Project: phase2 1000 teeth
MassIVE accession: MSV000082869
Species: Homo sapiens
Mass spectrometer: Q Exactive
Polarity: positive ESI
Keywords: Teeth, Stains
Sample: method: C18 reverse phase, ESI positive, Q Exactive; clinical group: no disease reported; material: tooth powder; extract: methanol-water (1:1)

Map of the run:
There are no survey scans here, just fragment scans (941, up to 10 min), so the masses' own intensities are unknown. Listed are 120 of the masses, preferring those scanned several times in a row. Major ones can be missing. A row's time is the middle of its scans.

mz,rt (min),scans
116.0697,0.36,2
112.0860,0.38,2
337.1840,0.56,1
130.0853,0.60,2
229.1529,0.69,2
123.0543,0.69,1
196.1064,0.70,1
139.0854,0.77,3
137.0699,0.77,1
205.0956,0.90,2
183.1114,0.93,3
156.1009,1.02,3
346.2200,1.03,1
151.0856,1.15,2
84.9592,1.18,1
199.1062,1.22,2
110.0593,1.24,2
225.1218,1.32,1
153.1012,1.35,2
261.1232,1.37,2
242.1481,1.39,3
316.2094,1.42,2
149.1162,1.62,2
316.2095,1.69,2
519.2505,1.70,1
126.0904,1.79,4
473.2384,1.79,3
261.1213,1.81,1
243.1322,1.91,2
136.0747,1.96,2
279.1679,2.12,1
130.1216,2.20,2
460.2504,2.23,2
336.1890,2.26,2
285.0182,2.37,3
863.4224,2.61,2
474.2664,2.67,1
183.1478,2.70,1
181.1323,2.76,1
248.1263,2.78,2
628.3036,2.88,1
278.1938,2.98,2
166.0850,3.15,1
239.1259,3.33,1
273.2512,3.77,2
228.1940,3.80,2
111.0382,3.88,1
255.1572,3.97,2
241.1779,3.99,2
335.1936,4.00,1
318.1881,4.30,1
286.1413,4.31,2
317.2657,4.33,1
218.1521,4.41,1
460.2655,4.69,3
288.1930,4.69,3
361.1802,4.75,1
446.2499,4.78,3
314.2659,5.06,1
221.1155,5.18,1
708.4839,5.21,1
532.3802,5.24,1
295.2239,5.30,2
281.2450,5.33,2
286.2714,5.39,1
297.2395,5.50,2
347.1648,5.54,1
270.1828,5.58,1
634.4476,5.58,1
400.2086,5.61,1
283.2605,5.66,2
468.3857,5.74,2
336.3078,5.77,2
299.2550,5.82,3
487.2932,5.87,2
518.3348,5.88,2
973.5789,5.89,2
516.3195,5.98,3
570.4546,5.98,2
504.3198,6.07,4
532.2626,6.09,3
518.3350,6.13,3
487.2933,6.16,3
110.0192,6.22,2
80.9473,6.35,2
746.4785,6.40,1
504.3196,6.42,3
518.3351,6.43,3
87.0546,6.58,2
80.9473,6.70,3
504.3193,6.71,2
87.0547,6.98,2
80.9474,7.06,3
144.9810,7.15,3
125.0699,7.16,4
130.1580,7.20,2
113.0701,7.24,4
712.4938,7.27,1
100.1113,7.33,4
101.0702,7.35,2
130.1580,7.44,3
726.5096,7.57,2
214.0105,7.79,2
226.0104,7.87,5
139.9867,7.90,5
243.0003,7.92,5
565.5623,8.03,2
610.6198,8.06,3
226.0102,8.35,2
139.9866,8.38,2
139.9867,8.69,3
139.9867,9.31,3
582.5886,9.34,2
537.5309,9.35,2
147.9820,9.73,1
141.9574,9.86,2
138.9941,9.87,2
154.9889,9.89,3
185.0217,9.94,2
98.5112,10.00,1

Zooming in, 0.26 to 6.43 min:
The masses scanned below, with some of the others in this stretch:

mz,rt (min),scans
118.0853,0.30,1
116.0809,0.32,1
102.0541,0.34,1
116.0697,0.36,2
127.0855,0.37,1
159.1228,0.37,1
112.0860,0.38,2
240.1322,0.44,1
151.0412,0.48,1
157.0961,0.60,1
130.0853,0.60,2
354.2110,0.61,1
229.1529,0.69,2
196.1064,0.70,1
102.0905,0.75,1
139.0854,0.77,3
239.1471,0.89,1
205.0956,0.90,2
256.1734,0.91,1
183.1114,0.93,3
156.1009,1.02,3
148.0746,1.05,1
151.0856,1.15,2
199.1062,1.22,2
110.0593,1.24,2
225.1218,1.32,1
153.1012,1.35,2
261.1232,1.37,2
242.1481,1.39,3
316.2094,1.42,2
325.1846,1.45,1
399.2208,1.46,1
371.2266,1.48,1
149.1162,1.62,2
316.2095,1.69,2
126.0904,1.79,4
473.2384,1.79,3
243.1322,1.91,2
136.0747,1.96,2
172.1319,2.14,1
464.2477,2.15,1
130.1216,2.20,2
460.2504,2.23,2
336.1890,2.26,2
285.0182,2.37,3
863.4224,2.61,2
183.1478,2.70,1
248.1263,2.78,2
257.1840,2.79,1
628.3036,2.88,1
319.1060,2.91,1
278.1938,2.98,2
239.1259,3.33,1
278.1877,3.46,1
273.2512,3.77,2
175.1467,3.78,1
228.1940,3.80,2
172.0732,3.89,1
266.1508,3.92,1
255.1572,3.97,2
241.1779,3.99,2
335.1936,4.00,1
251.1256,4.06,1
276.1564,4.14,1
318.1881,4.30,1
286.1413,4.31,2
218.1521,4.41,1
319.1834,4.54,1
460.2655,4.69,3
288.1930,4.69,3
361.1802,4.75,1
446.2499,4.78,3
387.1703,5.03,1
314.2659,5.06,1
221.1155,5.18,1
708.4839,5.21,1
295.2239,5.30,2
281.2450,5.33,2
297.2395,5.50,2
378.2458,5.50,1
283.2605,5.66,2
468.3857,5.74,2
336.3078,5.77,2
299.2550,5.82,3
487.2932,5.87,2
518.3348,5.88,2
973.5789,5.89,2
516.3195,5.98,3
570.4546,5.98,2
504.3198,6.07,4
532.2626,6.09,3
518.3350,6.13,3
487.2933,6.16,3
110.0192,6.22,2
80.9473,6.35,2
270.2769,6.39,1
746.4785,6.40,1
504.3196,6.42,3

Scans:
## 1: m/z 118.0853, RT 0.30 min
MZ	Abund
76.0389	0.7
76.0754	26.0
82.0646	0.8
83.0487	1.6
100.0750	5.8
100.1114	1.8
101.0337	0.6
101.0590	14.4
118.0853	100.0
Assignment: Composition C5H12NO2+; not identified further. Confidence 1.00.
Peaks:
  76.0754 = C3H10NO+ (C2H2O lost)
  83.0487 = C5H7O+ (H2O + NH3 lost)
  100.0750 = C5H10NO+ (H2O lost)
  101.0590 = C5H9O2+ (NH3 lost)
  118.0853 = C5H12NO2+ precursor

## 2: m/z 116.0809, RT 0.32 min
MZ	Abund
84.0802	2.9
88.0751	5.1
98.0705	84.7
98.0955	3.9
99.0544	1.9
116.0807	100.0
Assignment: C4H10N3O+; most likely C4H9N3O as [M+H]+. No structure assigned. Confidence 0.96.
Peaks:
  98.0705 = C4H8N3+ (H2O lost)
  116.0807 = C4H10N3O+ precursor

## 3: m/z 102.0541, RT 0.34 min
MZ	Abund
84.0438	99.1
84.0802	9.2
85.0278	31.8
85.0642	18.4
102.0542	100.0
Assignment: C4H8NO2+; most likely C4H7NO2 as [M+H]+. No structure assigned. Confidence 0.90.
Peaks:
  84.0438 = C4H6NO+ (H2O lost)
  85.0278 = C4H5O2+ (NH3 lost)
  102.0542 = C4H8NO2+ precursor
Candidates, with the chance of each:
  6% .gamma.-Amino-.beta.-hydroxybutyric acid, NCC(O)CC(=O)O as [M+H-H2O]+
  4% 4-(aminomethyl)oxetan-2-one, NCC1CC(=O)O1 as [M+H]+
  3% C=C(O)CC(N)=O as [M+H]+ (in silico)
  87% something else

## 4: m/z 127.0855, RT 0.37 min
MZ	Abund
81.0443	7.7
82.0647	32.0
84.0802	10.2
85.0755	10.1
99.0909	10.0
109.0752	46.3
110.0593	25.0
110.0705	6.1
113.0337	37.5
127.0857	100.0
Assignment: Composition C6H11N2O+; not identified further. Confidence 0.99.
Peaks:
  81.0443 = C4H5N2+ (C2H6O lost)
  82.0647 = C5H8N+ (CH3NO lost)
  84.0802 = C5H10N+ (HNCO lost)
  85.0755 = C4H9N2+ (C2H2O lost)
  99.0909 = C5H11N2+ (CO lost)
  109.0752 = C6H9N2+ (H2O lost)
  110.0593 = C6H8NO+ (NH3 lost)
  127.0857 = C6H11N2O+ precursor

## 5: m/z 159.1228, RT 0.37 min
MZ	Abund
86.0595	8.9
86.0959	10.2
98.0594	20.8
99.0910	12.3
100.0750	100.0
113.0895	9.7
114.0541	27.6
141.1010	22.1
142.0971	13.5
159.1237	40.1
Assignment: C6H15N4O+; most likely C6H14N4O as [M+H]+. No structure assigned. Confidence 0.94.
Peaks:
  86.0595 = C4H8NO+ (C2H7N3 lost)
  86.0959 = C5H12N+ (CH3N3O lost)
  98.0594 = C5H8NO+ (CH7N3 lost)
  99.0910 = C5H11N2+ (CH4N2O lost)
  100.0750 = C5H10NO+ (CH5N3 lost)
  142.0971 = C6H12N3O+ (NH3 lost)
  159.1237 = C6H15N4O+ precursor

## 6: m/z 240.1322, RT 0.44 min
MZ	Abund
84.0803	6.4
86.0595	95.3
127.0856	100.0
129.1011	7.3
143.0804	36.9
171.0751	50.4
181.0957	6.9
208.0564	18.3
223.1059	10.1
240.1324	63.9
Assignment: Composition C11H18N3O3+; not identified further. Confidence 0.97. Class: Carboxylic acids and derivatives.
Peaks:
  84.0803 = C5H10N+
  86.0595 = C4H8NO+
  127.0856 = C6H11N2O+
  129.1011 = C6H13N2O+
  143.0804 = C6H11N2O2+ (C5H7NO lost)
  171.0751 = C7H11N2O3+ (C4H7N lost)
  181.0957 = C9H13N2O2+ (C2H5NO lost)
  223.1059 = C11H15N2O3+ (NH3 lost)
  240.1324 = C11H18N3O3+ precursor

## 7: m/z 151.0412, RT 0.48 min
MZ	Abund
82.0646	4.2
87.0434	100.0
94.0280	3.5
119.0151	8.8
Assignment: C5H11O3S+; most likely C5H10O3S as [M+H]+. No structure assigned. Confidence 0.96.
Peaks:
  87.0434 = C4H7O2+ (CH4OS lost)
  119.0151 = C4H7O2S+ (CH4O lost)

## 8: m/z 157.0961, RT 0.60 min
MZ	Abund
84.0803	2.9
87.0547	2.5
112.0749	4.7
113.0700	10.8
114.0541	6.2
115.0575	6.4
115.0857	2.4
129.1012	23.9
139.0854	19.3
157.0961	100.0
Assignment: Composition C7H13N2O2+; not identified further. Confidence 1.00.
Peaks:
  84.0803 = C5H10N+ (C2H3NO2 lost)
  87.0547 = C3H7N2O+ (C4H6O lost)
  112.0749 = C6H10NO+ (CH3NO lost)
  113.0700 = C5H9N2O+ (C2H4O lost)
  114.0541 = C5H8NO2+ (C2H5N lost)
  115.0857 = C5H11N2O+ (C2H2O lost)
  129.1012 = C6H13N2O+ (CO lost)
  139.0854 = C7H11N2O+ (H2O lost)
  157.0961 = C7H13N2O2+ precursor

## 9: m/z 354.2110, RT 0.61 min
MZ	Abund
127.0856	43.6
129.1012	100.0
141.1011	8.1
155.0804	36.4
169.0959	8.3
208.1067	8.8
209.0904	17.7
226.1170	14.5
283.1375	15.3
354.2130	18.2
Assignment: C16H28N5O4+; most likely C16H27N5O4 as [M+H]+. No structure assigned. Confidence 0.92.
Peaks:
  127.0856 = C6H11N2O+
  129.1012 = C6H13N2O+
  141.1011 = C7H13N2O+
  155.0804 = C7H11N2O2+
  169.0959 = C8H13N2O2+
  208.1067 = C10H14N3O2+
  209.0904 = C10H13N2O3+
  226.1170 = C10H16N3O3+
  283.1375 = C12H19N4O4+ (C4H9N lost)
  354.2130 = C16H28N5O4+ precursor

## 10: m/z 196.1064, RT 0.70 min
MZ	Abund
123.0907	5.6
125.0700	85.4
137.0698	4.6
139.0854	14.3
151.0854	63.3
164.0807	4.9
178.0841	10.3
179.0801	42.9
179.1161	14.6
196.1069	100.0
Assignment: Tentative composition C9H14N3O2+. Confidence 0.89.
Peaks:
  123.0907 = C7H11N2+ (C2H3NO2 lost)
  125.0700 = C6H9N2O+ (C3H5NO lost)
  137.0698 = C7H9N2O+ (C2H5NO lost)
  139.0854 = C7H11N2O+ (C2H3NO lost)
  151.0854 = C8H11N2O+ (CH3NO lost)
  164.0807 = C8H10N3O+ (CH4O lost)
  179.0801 = C9H11N2O2+ (NH3 lost)
  196.1069 = C9H14N3O2+ precursor

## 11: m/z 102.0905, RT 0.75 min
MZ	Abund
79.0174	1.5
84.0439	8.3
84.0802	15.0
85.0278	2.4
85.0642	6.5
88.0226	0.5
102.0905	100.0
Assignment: Composition C5H12NO+; not identified further. Confidence 1.00.
Peaks:
  84.0802 = C5H10N+ (H2O lost)
  85.0642 = C5H9O+ (NH3 lost)
  102.0905 = C5H12NO+ precursor

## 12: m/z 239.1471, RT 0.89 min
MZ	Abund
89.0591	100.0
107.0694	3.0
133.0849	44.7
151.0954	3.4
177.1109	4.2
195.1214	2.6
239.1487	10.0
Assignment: Composition C10H23O6+; not identified further. Confidence 1.00. Class: Organooxygen compounds.
Peaks:
  89.0591 = C4H9O2+
  133.0849 = C6H13O3+
  177.1109 = C8H17O4+ (C2H6O2 lost)
  239.1487 = C10H23O6+ precursor

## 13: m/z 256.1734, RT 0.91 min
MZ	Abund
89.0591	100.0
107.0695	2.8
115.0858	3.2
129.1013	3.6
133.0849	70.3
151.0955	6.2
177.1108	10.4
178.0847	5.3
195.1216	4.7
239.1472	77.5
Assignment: pentaethylene glycol, OCCOCCOCCOCCOCCO; C10H22O6, [M+NH4]+. No standard was run. Confidence 0.91. Class: Organooxygen compounds.
Peaks:
  89.0591 = C4H9O2+
  133.0849 = C6H13O3+
  151.0955 = C6H15O4+
  177.1108 = C8H17O4+
  195.1216 = C8H19O5+ (C2H7NO lost)
  239.1472 = C10H23O6+ (NH3 lost)
Candidates for C10H22O6 [M+NH4]+, with the chance of each:
  91% pentaethylene glycol, OCCOCCOCCOCCOCCO
  9% something else

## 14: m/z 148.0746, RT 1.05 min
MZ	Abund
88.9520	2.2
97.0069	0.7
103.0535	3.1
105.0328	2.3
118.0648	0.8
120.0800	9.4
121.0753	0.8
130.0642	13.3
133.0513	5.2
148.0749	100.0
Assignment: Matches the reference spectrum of 3-methyl-2-oxindole. Formula C9H9NO, ion [M+H]+, structure c12ccccc1NC(=O)C2C. Ambiguous: Cc1c(O)[nH]c2ccccc12 fits too.
Peaks:
  103.0535 = C8H7+ (CH3NO lost)
  105.0328 = C7H5O+ (C2H5N lost)
  120.0800 = C8H10N+ (CO lost)
  130.0642 = C9H8N+ (H2O lost)
  133.0513 = C8H7NO+•
  148.0749 = C9H10NO+ precursor

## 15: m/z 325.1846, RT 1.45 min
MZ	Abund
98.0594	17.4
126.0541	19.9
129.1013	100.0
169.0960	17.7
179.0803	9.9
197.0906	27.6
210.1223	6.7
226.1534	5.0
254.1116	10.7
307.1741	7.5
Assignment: C15H25N4O4+; most likely C15H24N4O4 as [M+H]+. No structure assigned. Confidence 0.91. Class: Carboxylic acids and derivatives.
Peaks:
  98.0594 = C5H8NO+
  126.0541 = C6H8NO2+
  129.1013 = C6H13N2O+
  169.0960 = C8H13N2O2+
  179.0803 = C9H11N2O2+
  197.0906 = C9H13N2O3+
  210.1223 = C10H16N3O2+
  226.1534 = C11H20N3O2+ (C4H5NO2 lost)
  254.1116 = C11H16N3O4+ (C4H9N lost)
  307.1741 = C15H23N4O3+ (H2O lost)
Candidates for C15H24N4O4 [M+H]+, with the chance of each:
  16% CC(NC(=O)C1CCCN1C=O)C(=O)NCC(=O)N1CCCC1 (in silico)
  84% something else

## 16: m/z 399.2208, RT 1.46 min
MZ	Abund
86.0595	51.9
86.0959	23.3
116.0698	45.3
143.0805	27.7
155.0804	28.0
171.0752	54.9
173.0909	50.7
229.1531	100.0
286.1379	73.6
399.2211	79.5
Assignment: C18H31N4O6+; most likely C18H30N4O6 as [M+H]+. No structure assigned. Confidence 0.96.
Peaks:
  86.0595 = C4H8NO+
  86.0959 = C5H12N+
  116.0698 = C5H10NO2+
  143.0805 = C6H11N2O2+
  155.0804 = C7H11N2O2+
  171.0752 = C7H11N2O3+
  173.0909 = C7H13N2O3+
  229.1531 = C11H21N2O3+
  286.1379 = C12H20N3O5+
  399.2211 = C18H31N4O6+ precursor

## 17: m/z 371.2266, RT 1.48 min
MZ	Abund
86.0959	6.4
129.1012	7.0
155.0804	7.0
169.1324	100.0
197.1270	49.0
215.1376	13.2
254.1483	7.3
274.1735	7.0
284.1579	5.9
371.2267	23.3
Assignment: C17H31N4O5+; most likely C17H30N4O5 as [M+H]+. No structure assigned. Confidence 0.92.
Peaks:
  86.0959 = C5H12N+
  129.1012 = C6H13N2O+
  155.0804 = C7H11N2O2+
  169.1324 = C9H17N2O+
  197.1270 = C10H17N2O2+
  215.1376 = C10H19N2O3+
  254.1483 = C12H20N3O3+
  274.1735 = C12H24N3O4+ (C5H7NO lost)
  284.1579 = C13H22N3O4+ (C4H9NO lost)
  371.2267 = C17H31N4O5+ precursor

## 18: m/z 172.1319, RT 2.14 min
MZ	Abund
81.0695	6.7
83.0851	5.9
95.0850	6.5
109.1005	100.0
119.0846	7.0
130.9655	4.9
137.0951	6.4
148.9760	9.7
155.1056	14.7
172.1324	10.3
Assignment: Level 3: related to FA 9:2, with +H3N (+17.0265 Da). 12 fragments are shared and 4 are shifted. Ion formula C9H18NO2+. The scaffold is a hypothesis.
Peaks:
  81.0695 = C6H9+ (C3H9NO2 lost)
  83.0851 = C6H11+ (C3H7NO2 lost)
  95.0850 = C7H11+ (C2H7NO2 lost)
  109.1005 = C8H13+ (CH5NO2 lost)
  119.0846 = C9H11+ (2 H2O + NH3 lost)
  137.0951 = C9H13O+ (H2O + NH3 lost)
  155.1056 = C9H15O2+ (NH3 lost)
  172.1324 = C9H18NO2+ precursor

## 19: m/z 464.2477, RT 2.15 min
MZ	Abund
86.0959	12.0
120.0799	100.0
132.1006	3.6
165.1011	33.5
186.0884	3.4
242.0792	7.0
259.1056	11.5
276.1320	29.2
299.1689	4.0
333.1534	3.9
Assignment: C22H34N5O6+; most likely C22H33N5O6 as [M+H]+. No structure assigned. Confidence 0.98. Class: Polypeptides.
Peaks:
  86.0959 = C5H12N+
  120.0799 = C8H10N+
  165.1011 = C9H13N2O+
  242.0792 = C14H12NO3+
  259.1056 = C14H15N2O3+
  276.1320 = C14H18N3O3+

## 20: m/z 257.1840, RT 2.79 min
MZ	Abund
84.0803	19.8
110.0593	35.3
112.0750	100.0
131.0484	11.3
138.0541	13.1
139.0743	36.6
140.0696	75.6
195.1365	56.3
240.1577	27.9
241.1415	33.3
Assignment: Composition C13H25N2O3+; not identified further. Confidence 0.93.
Peaks:
  84.0803 = C5H10N+
  110.0593 = C6H8NO+
  112.0750 = C6H10NO+
  131.0484 = C9H7O+
  138.0541 = C7H8NO2+
  139.0743 = C8H11O2+
  140.0696 = C7H10NO2+
  195.1365 = C12H19O2+ (CH6N2O lost)
  240.1577 = C13H22NO3+ (NH3 lost)

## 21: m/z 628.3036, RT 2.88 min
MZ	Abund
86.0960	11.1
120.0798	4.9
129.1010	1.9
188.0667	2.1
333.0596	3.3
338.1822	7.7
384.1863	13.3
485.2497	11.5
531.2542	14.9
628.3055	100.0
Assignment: C33H43N5NaO6+; most likely C33H43N5O6 as [M+Na]+. No structure assigned. Confidence 0.96.
Peaks:
  86.0960 = C5H12N+
  120.0798 = C8H10N+
  129.1010 = C6H13N2O+
  188.0667 = C9H11NNaO2+
  338.1822 = C18H25N3NaO2+
  628.3055 = C33H43N5NaO6+ precursor
Candidates for C33H43N5O6 [M+Na]+, with the chance of each:
  15% CC(C)C(N)C(=O)N1CCCC1C(=O)NC(Cc1ccccc1)C(=O)NC(Cc1ccccc1)C(=O)N1CCCC1C(=O)O (in silico)
  3% CC=C(NC(=O)C(N)C(C)CC)C(=O)NC(Cc1ccccc1)C(=O)NC(Cc1ccccc1)C(=O)N1CCCC1C(=O)O (in silico)
  82% something else

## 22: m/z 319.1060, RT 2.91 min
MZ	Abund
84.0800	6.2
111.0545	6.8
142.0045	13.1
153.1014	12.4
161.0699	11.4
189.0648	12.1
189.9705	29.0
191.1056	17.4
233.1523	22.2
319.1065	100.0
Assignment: Low-mass fragments fit 153.1014 C8H13N2O+, 111.0545 C5H7N2O+, 84.0800 C5H10N+.

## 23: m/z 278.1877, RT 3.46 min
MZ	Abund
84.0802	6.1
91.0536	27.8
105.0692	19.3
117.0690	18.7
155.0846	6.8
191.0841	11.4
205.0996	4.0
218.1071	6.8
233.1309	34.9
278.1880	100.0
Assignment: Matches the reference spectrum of Amitriptyline. Formula C20H23N, ion [M+H]+, structure CN(C)CCC=C1c2ccccc2CCc2ccccc21.
Peaks:
  84.0802 = C5H10N+
  91.0536 = C7H7+ benzyl/tropylium
  105.0692 = C8H9+
  117.0690 = C9H9+
  155.0846 = C12H11+
  191.0841 = C15H11+ (C5H13N lost)
  205.0996 = C16H13+ (C4H11N lost)
  218.1071 = C17H14+•
  233.1309 = C18H17+ (C2H7N lost)
  278.1880 = C20H24N+ precursor

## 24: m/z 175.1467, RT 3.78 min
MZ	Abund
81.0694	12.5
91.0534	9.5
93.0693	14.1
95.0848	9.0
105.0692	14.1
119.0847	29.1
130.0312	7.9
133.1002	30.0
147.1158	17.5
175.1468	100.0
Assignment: Composition C13H19+; not identified further. Confidence 1.00.
Peaks:
  81.0694 = C6H9+ (C7H10 lost)
  91.0534 = C7H7+ (C6H12 lost)
  93.0693 = C7H9+ (C6H10 lost)
  95.0848 = C7H11+ (C6H8 lost)
  105.0692 = C8H9+ (C5H10 lost)
  119.0847 = C9H11+ (C4H8 lost)
  133.1002 = C10H13+ (C3H6 lost)
  147.1158 = C11H15+ (C2H4 lost)
  175.1468 = C13H19+ precursor
Candidates for C13H20O [M+H-H2O]+, with the chance of each:
  12% 2,5,5-trimethyl-1,3,6,7-tetrahydronaphthalen-2-ol, CC1(O)CC=C2C(=CCCC2(C)C)C1
  3% CC1=CC2=CC(O)CC(C)(C)C2CC1 (in silico)
  85% something else

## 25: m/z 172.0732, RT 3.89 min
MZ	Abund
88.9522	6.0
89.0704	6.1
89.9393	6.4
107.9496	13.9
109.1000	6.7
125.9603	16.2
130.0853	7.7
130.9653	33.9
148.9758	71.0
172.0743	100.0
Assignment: Low-mass fragments fit 109.1000 C8H13+.

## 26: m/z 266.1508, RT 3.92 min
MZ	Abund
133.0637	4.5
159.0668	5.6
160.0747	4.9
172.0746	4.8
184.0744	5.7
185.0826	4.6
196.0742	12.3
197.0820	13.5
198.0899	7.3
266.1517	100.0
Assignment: Precursor loses C5H8 to 198.0899. Tentative formulas, best first: C18H20NO+ 0.71. Top candidate: [M+H]+ of C18H19NO. Under C18H20NO+: assigned product ions: 198.0899 C13H12NO+, 196.0742 C13H10NO+, 172.0746 C11H10NO+, 160.0747 C10H10NO+, 133.0637 C9H9O+.

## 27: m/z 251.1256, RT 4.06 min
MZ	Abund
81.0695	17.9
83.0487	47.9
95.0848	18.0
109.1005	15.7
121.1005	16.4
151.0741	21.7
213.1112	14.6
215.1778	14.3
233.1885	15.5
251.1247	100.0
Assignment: Composition C14H19O4+; not identified further. Confidence 1.00.
Peaks:
  81.0695 = C6H9+
  83.0487 = C5H7O+
  95.0848 = C7H11+
  109.1005 = C8H13+
  121.1005 = C9H13+
  151.0741 = C9H11O2+
  213.1112 = C11H17O4+ (C3H2 lost)
  251.1247 = C14H19O4+ precursor

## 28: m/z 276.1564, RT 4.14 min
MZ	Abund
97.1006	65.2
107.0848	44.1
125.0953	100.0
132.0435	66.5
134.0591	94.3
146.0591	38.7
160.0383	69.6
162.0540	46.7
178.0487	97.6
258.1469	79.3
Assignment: C16H22NO3+; most likely C16H21NO3 as [M+H]+. No structure assigned. Confidence 0.79.
Peaks:
  97.1006 = C7H13+
  107.0848 = C8H11+
  125.0953 = C8H13O+
  132.0435 = C8H6NO+
  134.0591 = C8H8NO+
  146.0591 = C9H8NO+
  160.0383 = C9H6NO2+
  162.0540 = C9H8NO2+
  178.0487 = C9H8NO3+ (C7H14 lost)
  258.1469 = C16H20NO2+ (H2O lost)
Candidates for C16H21NO3 [M+H]+, with the chance of each:
  28% 3-Heptyl-3-hydroxy-2,4(1H,3H)-quinoline-dione, CCCCCCCC1(O)C(=O)c2ccccc2N=C1O
  72% something else

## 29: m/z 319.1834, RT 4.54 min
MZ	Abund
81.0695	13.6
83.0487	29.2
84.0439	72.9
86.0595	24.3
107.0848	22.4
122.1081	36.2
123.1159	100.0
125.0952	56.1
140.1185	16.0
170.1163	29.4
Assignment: C14H27N2O6+; most likely C14H23NO6 as [M+NH4]+. No structure assigned. Confidence 0.88. Class: Fatty Acyls. Another ion of the same compound would help confirm this.
Peaks:
  81.0695 = C6H9+
  83.0487 = C5H7O+
  84.0439 = C4H6NO+
  86.0595 = C4H8NO+
  107.0848 = C8H11+
  123.1159 = C9H15+
  125.0952 = C8H13O+
  170.1163 = C9H16NO2+

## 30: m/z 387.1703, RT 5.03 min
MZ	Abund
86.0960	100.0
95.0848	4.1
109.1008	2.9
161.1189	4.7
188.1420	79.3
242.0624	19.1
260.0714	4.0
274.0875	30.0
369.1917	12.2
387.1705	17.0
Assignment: Tentative formulas, best first: C21H27N2O3S+ 0.82. Top candidate: [M+H]+ of C21H26N2O3S. Under C21H27N2O3S+: fragments: 274.0875 C15H16NO2S+, 260.0714 C14H14NO2S+, 242.0624 C14H12NOS+, 188.1420 C13H18N+, 95.0848 C7H11+, 86.0960 C5H12N+.

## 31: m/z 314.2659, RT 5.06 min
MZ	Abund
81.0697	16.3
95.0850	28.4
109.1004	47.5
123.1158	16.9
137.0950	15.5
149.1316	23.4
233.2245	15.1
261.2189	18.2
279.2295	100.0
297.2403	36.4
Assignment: Composition C18H36NO3+; not identified further. Confidence 1.00.
Peaks:
  81.0697 = C6H9+
  95.0850 = C7H11+
  109.1004 = C8H13+
  123.1158 = C9H15+
  137.0950 = C9H13O+
  149.1316 = C11H17+
  233.2245 = C17H29+
  261.2189 = C18H29O+ (2 H2O + NH3 lost)
  279.2295 = C18H31O2+ (H2O + NH3 lost)
  297.2403 = C18H33O3+ (NH3 lost)

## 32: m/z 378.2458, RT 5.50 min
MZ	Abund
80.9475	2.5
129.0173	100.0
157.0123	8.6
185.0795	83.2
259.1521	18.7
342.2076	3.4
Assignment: [M+NH4]+ of C18H32O7, probably Tributyl citrate, CCCCOC(=O)CC(O)(CC(=O)OCCCC)C(=O)OCCCC. Confidence 0.71.
Peaks:
  129.0173 = C5H5O4+
  157.0123 = C6H5O5+
  185.0795 = C9H13O4+
  259.1521 = C13H23O5+
Candidates for C18H32O7 [M+NH4]+, with the chance of each:
  71% Tributyl citrate, CCCCOC(=O)CC(O)(CC(=O)OCCCC)C(=O)OCCCC
  5% tris(2-methylpropyl) 2-hydroxypropane-1,2,3-tricarboxylate, CC(C)COC(=O)CC(O)(CC(=O)OCC(C)C)C(=O)OCC(C)C
  3% dibutyl 2-(1-butylperoxyethenyl)-2-hydroxybutanedioate, C=C(OOCCCC)C(O)(CC(=O)OCCCC)C(=O)OCCCC
  21% something else

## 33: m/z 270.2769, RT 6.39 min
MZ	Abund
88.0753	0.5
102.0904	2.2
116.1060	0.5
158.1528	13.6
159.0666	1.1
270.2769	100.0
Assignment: Tentatively N-octylnonanamide, CCCCCCCCNC(=O)CCCCCCCC (C17H35NO, [M+H]+). Confidence 0.70.
Peaks:
  102.0904 = C5H12NO+
  158.1528 = C9H20NO+
  270.2769 = C17H36NO+ precursor
Candidates for C17H35NO [M+H]+, with the chance of each:
  70% N-octylnonanamide, CCCCCCCCNC(=O)CCCCCCCC
  8% N-dodecylpentanamide, CCCCCCCCCCCCNC(=O)CCCC
  6% 7-methyl-N-octyloctanamide, CCCCCCCCNC(=O)CCCCCC(C)C
  16% something else

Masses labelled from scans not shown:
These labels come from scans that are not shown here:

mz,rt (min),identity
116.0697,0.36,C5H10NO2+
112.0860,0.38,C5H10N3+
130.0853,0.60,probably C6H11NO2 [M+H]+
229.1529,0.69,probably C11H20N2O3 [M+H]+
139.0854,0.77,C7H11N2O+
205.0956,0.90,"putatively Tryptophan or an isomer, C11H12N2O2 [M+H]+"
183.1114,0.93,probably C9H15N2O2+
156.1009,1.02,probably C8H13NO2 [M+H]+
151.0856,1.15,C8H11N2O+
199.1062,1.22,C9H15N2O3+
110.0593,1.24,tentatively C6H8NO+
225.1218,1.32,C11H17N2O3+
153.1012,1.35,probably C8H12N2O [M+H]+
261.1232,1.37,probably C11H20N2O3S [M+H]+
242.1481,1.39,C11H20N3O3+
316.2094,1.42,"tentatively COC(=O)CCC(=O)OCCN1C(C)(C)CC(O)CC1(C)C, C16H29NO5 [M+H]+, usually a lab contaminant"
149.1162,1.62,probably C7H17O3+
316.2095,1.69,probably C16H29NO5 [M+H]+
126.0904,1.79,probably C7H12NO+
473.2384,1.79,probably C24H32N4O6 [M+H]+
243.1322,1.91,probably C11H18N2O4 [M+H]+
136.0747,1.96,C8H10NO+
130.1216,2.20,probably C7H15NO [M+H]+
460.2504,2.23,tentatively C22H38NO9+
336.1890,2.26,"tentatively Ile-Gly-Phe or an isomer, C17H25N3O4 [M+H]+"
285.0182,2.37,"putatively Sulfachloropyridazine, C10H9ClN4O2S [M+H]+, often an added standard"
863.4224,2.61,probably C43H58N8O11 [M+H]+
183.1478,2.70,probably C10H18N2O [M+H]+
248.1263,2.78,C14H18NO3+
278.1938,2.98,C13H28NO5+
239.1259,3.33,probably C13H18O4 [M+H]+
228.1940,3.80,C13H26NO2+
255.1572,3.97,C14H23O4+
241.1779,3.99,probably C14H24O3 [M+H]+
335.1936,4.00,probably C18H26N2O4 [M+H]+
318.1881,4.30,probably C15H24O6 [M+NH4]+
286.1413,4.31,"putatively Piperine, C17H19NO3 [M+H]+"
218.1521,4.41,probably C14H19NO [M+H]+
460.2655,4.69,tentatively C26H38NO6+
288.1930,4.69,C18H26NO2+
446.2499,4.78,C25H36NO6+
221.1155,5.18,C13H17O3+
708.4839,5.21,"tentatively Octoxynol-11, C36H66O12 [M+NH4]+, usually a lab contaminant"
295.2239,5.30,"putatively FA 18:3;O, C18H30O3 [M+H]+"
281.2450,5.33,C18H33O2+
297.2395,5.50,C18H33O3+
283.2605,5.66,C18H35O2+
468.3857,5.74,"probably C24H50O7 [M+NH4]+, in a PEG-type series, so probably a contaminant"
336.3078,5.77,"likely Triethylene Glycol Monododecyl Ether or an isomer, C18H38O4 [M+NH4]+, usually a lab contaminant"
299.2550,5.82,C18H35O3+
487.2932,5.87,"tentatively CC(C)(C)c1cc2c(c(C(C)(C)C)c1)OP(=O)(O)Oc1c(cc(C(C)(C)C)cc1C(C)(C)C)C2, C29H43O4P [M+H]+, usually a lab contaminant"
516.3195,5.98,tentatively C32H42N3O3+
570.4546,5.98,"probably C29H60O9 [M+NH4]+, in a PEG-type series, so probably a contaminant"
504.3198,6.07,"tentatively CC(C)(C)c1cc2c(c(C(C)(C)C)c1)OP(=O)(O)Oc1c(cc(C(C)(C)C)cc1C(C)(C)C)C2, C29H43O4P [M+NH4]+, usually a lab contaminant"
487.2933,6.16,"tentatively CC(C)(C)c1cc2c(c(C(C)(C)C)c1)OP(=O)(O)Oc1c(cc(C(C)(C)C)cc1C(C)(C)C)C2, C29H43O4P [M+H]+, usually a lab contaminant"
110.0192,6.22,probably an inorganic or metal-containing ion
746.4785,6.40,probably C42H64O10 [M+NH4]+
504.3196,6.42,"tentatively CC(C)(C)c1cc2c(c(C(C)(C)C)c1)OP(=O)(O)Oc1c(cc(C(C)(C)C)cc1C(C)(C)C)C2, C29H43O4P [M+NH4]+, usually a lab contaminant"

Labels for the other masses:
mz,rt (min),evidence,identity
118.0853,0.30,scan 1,C5H12NO2+
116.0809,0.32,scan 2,probably C4H9N3O [M+H]+
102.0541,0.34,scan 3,probably C4H7NO2 [M+H]+
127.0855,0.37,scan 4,C6H11N2O+
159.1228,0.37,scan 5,probably C6H14N4O [M+H]+
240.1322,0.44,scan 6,C11H18N3O3+
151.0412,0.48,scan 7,probably C5H10O3S [M+H]+
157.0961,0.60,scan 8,C7H13N2O2+
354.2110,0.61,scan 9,probably C16H27N5O4 [M+H]+
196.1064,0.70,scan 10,tentatively C9H14N3O2+
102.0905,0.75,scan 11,C5H12NO+
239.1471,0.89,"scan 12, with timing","probably [M+H]+ of the molecule that gives 256.1734 (pentaethylene glycol), usually a lab contaminant"
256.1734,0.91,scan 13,"pentaethylene glycol, C10H22O6 [M+NH4]+, usually a lab contaminant"
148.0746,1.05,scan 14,"putatively 3-methyl-2-oxindole or an isomer, C9H9NO [M+H]+"
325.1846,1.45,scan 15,probably C15H24N4O4 [M+H]+
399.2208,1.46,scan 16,probably C18H30N4O6 [M+H]+
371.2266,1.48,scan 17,probably C17H30N4O5 [M+H]+
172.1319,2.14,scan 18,C9H18NO2+
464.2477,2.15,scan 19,probably C22H33N5O6 [M+H]+
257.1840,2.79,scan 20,C13H25N2O3+
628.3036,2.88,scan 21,probably C33H43N5O6 [M+Na]+
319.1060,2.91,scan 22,unknown
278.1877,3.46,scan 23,"putatively Amitriptyline, C20H23N [M+H]+"
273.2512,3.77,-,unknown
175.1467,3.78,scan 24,C13H19+
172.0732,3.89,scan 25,unknown
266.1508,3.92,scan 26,unknown
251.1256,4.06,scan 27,C14H19O4+
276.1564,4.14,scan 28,probably C16H21NO3 [M+H]+
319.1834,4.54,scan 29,probably C14H23NO6 [M+NH4]+
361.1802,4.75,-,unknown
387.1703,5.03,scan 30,unknown
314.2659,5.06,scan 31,C18H36NO3+
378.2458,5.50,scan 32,"likely Tributyl citrate, C18H32O7 [M+NH4]+, usually a lab contaminant"
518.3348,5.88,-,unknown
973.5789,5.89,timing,"probably [2M+H]+ of the molecule that gives 487.2932 (C29H43O4P), usually a lab contaminant"
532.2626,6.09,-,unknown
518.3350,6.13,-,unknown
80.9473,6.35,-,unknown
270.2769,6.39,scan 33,"tentatively N-octylnonanamide, C17H35NO [M+H]+, usually a lab contaminant"

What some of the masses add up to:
- At 0.91 min, 2 masses probably come from one molecule, pentaethylene glycol (C10H22O6), usually a lab contaminant: 256.1734 [M+NH4]+ and 239.1471 [M+H]+.
- At 5.87 min, 2 masses probably come from one molecule, tentatively CC(C)(C)c1cc2c(c(C(C)(C)C)c1)OP(=O)(O)Oc1c(cc(C(C)(C)C)cc1C(C)(C)C)C2 (C29H43O4P), usually a lab contaminant: 487.2932 [M+H]+ and 973.5789 [2M+H]+.